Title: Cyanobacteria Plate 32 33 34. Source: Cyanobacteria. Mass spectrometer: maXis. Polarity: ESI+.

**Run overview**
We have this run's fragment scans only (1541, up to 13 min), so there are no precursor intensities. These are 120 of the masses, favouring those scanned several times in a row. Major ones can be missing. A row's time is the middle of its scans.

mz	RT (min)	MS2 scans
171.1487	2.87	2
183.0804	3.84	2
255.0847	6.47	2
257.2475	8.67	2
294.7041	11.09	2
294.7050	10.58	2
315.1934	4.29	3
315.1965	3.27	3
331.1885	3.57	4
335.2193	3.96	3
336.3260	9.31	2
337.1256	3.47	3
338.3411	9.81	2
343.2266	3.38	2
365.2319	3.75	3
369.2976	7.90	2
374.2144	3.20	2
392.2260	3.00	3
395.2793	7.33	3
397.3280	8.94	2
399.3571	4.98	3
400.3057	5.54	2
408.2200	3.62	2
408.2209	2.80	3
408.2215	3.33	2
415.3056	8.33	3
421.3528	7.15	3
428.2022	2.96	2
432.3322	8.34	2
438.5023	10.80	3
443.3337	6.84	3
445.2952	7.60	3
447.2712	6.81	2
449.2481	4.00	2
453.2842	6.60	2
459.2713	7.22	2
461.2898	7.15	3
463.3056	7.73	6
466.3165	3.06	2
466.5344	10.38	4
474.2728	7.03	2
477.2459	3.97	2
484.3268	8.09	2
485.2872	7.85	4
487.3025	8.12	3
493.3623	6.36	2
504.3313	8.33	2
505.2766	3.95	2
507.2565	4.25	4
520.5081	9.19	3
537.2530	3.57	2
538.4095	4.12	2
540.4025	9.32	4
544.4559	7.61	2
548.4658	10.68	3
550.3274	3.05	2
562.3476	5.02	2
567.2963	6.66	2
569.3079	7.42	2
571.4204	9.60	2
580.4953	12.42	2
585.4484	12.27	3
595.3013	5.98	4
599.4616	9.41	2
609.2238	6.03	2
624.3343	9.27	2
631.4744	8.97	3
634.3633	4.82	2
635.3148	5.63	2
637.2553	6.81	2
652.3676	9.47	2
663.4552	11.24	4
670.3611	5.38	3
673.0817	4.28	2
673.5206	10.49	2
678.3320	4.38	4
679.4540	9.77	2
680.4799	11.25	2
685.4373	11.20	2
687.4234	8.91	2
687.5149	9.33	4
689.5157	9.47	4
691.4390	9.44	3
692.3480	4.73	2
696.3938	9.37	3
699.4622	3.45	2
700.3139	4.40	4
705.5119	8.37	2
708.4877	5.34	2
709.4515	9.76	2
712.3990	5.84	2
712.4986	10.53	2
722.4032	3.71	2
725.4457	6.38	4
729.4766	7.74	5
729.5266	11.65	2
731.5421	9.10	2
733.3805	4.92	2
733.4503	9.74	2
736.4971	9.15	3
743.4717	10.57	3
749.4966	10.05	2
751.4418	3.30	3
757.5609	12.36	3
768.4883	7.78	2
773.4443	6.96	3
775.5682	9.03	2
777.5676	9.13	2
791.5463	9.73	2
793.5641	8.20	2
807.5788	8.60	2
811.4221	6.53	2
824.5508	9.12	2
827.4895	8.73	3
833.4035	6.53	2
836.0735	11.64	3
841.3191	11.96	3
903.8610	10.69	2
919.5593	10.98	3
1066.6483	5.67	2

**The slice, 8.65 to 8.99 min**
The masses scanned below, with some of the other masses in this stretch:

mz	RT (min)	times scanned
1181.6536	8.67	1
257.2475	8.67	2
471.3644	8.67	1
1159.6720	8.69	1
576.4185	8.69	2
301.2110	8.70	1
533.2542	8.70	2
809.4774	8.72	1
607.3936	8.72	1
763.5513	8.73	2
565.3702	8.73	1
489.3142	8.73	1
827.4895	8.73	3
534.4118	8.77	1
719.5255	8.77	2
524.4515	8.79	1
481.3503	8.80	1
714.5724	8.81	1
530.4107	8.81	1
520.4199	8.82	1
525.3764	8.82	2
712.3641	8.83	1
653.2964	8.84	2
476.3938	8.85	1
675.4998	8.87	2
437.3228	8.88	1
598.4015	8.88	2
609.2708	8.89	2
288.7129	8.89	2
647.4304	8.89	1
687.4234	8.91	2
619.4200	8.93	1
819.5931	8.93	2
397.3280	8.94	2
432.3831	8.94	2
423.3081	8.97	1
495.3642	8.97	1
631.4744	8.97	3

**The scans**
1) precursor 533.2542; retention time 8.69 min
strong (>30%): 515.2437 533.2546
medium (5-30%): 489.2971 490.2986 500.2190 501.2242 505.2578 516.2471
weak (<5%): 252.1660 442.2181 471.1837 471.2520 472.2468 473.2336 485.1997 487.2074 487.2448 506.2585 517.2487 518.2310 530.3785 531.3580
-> Tentative composition C33H33N4O3+. This scan alone may not settle the call. (p = 0.70).
Peak assignments: 533.2546: C33H33N4O3+ precursor; 515.2437: C33H31N4O2+ loss of H2O; 505.2578: C32H33N4O2+ loss of CO; 500.2190: C32H28N4O2+•; 485.1997: C31H25N4O2+; 473.2336: C31H29N4O+ loss of C2H4O2; 471.2520: C32H31N4+ loss of CH2O3; 471.1837: C30H23N4O2+; 442.2181: C32H28NO+ loss of CH5N3O2

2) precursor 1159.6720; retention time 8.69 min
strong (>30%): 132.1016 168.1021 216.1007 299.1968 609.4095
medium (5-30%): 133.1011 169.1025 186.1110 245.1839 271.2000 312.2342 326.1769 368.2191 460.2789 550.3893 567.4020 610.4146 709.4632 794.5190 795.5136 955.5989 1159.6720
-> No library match. Formula: undetermined. Small ions: 133.1011 C10H13+.

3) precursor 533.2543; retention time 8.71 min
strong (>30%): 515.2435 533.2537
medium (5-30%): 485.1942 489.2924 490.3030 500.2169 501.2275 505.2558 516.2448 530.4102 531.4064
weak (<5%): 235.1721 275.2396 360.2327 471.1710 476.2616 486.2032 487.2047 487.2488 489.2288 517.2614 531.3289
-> Tentative composition C33H33N4O3+. This scan alone may not settle the call.

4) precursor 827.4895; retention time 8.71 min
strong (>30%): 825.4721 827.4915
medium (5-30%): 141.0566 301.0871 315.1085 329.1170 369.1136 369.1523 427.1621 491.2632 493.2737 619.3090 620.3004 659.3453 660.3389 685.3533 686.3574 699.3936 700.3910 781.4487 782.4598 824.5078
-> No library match. Formula: undetermined. Precursor loses C2H6O to 781.4487.

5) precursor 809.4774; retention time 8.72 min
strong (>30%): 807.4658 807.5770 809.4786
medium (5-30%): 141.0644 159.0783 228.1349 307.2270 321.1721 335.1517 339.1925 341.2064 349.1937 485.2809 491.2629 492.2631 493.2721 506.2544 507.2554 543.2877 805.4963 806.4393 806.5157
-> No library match. Formula: undetermined.

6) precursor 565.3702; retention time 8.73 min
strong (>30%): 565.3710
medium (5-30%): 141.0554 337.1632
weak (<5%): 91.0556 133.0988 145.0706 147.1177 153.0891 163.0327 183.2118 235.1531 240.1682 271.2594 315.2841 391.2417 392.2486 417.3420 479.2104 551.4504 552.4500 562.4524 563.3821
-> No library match. Formula: undetermined. Small ions: 147.1177 C11H15+, 141.0554 C7H9O3+.

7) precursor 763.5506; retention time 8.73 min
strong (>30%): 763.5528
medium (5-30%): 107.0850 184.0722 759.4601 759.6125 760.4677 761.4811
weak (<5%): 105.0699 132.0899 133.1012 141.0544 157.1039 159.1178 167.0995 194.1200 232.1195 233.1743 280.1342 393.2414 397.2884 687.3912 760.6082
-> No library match. Formula: undetermined. Small ions: 159.1178 C12H15+, 133.1012 C10H13+, 107.0850 C8H11+, 105.0699 C8H9+.

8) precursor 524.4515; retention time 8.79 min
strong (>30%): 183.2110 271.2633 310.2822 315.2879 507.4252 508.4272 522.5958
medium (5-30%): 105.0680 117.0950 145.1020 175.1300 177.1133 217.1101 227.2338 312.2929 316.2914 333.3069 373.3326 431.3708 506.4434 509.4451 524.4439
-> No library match. Formula: undetermined. Precursor loses NH3 to 507.4252. Small ions: 145.1020 C11H13+.

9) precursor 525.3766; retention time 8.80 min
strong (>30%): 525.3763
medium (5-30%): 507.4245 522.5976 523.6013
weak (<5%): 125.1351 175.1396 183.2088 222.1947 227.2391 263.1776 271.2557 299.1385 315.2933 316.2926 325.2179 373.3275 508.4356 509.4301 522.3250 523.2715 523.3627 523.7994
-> Tentative composition C28H54NaO7+. This scan alone may not settle the call.

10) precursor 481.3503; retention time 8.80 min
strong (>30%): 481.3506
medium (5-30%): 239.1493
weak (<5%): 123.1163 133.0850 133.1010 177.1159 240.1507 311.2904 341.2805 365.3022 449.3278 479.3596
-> Tentatively the lipid FA 18:1 ester of tetraethylene glycol (C26H50O6, [M+Na]+). Another ion of the same compound would help confirm this. (p = 0.51).
Peak assignments: 481.3506: C26H50NaO6+ precursor; 365.3022: C21H42NaO3+; 239.1493: C10H23O6+; 133.1010: C10H13+; 123.1163: C9H15+

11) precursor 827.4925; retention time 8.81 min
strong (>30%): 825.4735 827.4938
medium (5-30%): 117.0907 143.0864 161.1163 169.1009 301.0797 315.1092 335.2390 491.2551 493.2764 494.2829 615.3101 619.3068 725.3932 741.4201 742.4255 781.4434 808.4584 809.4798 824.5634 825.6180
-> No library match. Formula: undetermined. Precursor loses H2O to 809.4798. Small ions: 169.1009 C13H13+, 143.0864 C11H11+.

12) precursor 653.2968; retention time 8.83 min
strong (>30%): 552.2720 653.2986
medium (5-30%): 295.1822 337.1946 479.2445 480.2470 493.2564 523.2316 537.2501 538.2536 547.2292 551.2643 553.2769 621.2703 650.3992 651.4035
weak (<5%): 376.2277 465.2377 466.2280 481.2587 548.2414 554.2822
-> Ion C37H41N4O7+, likely [M+H]+ of C37H40N4O7; structure open. (p = 0.76).
Peak assignments: 653.2986: C37H41N4O7+ precursor; 621.2703: C36H37N4O6+ loss of CH4O; 551.2643: C33H35N4O4+; 547.2292: C30H33N3O7+•; 538.2536: C29H36N3O7+; 537.2501: C32H33N4O4+; 523.2316: C31H31N4O4+; 480.2470: C27H34N3O5+; 465.2377: C27H33N2O5+; 376.2277: C25H30NO2+; 295.1822: C19H23N2O+

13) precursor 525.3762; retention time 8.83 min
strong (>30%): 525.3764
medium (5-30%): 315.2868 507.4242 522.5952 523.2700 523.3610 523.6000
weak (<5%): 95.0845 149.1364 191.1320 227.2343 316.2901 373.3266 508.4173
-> Tentative composition C28H54NaO7+. This scan alone may not settle the call.

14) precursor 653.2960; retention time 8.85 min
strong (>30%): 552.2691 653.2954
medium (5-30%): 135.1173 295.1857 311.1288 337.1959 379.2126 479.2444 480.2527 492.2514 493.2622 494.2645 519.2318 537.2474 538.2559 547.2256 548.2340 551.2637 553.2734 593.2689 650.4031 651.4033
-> Ion C37H41N4O7+, likely [M+H]+ of C37H40N4O7; structure open. This scan alone may not settle the call. (p = 0.77).
Peak assignments: 653.2954: C37H41N4O7+ precursor; 551.2637: C33H35N4O4+; 548.2340: C34H32N2O5+•; 547.2256: C34H31N2O5+; 537.2474: C32H33N4O4+; 519.2318: C36H29N3O+•; 480.2527: C32H34NO3+; 295.1857: C12H27N2O6+; 135.1173: C10H15+

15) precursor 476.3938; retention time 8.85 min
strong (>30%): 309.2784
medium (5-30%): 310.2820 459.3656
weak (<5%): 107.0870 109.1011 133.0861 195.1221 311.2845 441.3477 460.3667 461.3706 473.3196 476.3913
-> Elutes with scan 10, and the two masses fit one molecule, C26H50O6, as [M+Na]+ there and [M+NH4]+ here. That would make the ion C26H54NO6+.

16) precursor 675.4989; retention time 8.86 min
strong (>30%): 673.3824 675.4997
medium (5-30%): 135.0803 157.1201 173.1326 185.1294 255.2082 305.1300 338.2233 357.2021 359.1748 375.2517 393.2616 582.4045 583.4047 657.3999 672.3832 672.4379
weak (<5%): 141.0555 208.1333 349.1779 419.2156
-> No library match. Formula: undetermined. Small ions: 173.1326 C13H17+, 141.0555 C7H9O3+.

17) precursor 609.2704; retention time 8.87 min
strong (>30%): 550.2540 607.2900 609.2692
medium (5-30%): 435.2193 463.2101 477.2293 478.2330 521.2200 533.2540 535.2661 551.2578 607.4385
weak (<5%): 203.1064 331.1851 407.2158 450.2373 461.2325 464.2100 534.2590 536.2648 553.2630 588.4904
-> Tentative composition C35H37N4O6+. This scan alone may not settle the call. (p = 0.78).
Peak assignments: 609.2692: C35H37N4O6+ precursor; 550.2540: C33H34N4O4+•; 533.2540: C33H33N4O3+ loss of C2H4O3; 521.2200: C31H29N4O4+ loss of C4H8O2; 478.2330: C27H32N3O5+; 477.2293: C30H29N4O2+; 464.2100: C33H26N3+; 450.2373: C26H32N3O4+; 331.1851: C15H27N2O6+; 203.1064: C13H15O2+

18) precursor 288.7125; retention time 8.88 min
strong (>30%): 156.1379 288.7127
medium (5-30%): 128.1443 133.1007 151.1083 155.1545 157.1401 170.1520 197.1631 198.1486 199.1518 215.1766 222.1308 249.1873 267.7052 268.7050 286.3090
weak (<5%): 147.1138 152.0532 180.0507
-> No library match. Formula: undetermined. Precursor loses HF to 268.7050.

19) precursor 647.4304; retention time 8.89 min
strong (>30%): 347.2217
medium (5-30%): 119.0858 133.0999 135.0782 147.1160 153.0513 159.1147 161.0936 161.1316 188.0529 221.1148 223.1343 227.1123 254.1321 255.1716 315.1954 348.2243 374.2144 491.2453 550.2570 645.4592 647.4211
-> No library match. Formula: undetermined. Small ions: 147.1160 C11H15+, 119.0858 C9H11+.

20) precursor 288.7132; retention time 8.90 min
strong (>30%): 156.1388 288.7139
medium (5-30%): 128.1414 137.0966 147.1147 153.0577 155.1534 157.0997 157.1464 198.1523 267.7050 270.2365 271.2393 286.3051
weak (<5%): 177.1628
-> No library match. Formula: undetermined.

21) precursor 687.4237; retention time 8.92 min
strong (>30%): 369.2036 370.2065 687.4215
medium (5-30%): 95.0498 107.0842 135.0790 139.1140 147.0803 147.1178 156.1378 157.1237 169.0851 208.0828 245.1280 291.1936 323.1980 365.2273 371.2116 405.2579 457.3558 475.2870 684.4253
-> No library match. Formula: undetermined. Small ions: 147.1178 C11H15+, 95.0498 C6H7O+.

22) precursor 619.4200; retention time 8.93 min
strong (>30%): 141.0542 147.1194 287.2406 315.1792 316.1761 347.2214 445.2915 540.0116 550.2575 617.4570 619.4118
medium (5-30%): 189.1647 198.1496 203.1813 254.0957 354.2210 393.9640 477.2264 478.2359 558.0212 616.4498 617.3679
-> Tentative composition C36H59O8+. Some main peaks are unassigned, so the spectrum may be mixed.

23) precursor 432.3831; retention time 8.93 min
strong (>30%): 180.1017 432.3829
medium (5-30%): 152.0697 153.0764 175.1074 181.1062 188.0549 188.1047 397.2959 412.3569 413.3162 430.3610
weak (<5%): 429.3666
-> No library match. Candidate ion formulas, none certain: C28H50NO2+, score 0.34.

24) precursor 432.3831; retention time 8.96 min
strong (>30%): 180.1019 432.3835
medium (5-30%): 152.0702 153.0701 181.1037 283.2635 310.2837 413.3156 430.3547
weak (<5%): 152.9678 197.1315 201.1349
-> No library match. Candidate ion formulas, none certain: C28H50NO2+, score 0.72. Top candidate: [M+H]+ of C28H49NO2. Under C28H50NO2+: peaks explained: 283.2635 C18H35O2+, 197.1315 C15H17+, 180.1019 C10H14NO2+, 153.0701 C12H9+, 152.0702 C8H10NO2+.

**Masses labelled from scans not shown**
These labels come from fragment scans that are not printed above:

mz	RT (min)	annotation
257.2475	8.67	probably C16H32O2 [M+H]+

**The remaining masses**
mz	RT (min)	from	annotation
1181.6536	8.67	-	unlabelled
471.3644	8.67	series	likely an ethoxylated polymer, in a series 44.026 Da apart in neutral mass
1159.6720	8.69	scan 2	unlabelled
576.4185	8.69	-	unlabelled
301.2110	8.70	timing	probably [M+2Na-H]+ of the molecule that gives 257.2475 (C16H32O2)
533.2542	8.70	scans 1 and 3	tentatively C33H33N4O3+
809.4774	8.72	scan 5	unlabelled
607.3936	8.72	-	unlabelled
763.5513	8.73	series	likely an ethoxylated polymer, in a series 44.026 Da apart in neutral mass
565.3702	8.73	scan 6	unlabelled
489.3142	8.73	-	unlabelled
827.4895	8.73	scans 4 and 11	unlabelled
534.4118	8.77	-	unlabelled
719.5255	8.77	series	likely an ethoxylated polymer, in a series 44.026 Da apart in neutral mass
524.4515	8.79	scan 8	unlabelled
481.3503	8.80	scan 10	tentatively FA 18:1 ester of tetraethylene glycol, C26H50O6 [M+Na]+, usually a lab contaminant
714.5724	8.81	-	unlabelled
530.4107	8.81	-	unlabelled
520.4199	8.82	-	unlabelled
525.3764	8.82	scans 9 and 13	tentatively C28H54NaO7+
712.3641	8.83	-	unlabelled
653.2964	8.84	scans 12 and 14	probably C37H40N4O7 [M+H]+
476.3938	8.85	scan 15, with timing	probably [M+NH4]+ of the molecule that gives 481.3503 (tentatively FA 18:1 ester of tetraethylene glycol), usually a lab contaminant
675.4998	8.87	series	likely an ethoxylated polymer, in a series 44.026 Da apart in neutral mass
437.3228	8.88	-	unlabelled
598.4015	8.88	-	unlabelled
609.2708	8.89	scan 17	tentatively C35H37N4O6+
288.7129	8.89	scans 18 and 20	unlabelled
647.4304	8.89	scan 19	unlabelled
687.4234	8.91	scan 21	unlabelled
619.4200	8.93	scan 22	tentatively C36H59O8+ (the spectrum may be mixed)
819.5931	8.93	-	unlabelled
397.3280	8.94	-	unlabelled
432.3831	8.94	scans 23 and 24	unlabelled
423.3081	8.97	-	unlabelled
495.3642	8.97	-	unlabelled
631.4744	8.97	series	likely an ethoxylated polymer, in a series 44.026 Da apart in neutral mass

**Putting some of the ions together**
- At 8.67 min, 2 masses probably come from one molecule, C16H32O2: 257.2475 [M+H]+ and 301.2110 [M+2Na-H]+.
- At 8.80 min, 2 masses probably come from one molecule, tentatively FA 18:1 ester of tetraethylene glycol (C26H50O6), usually a lab contaminant: 481.3503 [M+Na]+ and 476.3938 [M+NH4]+.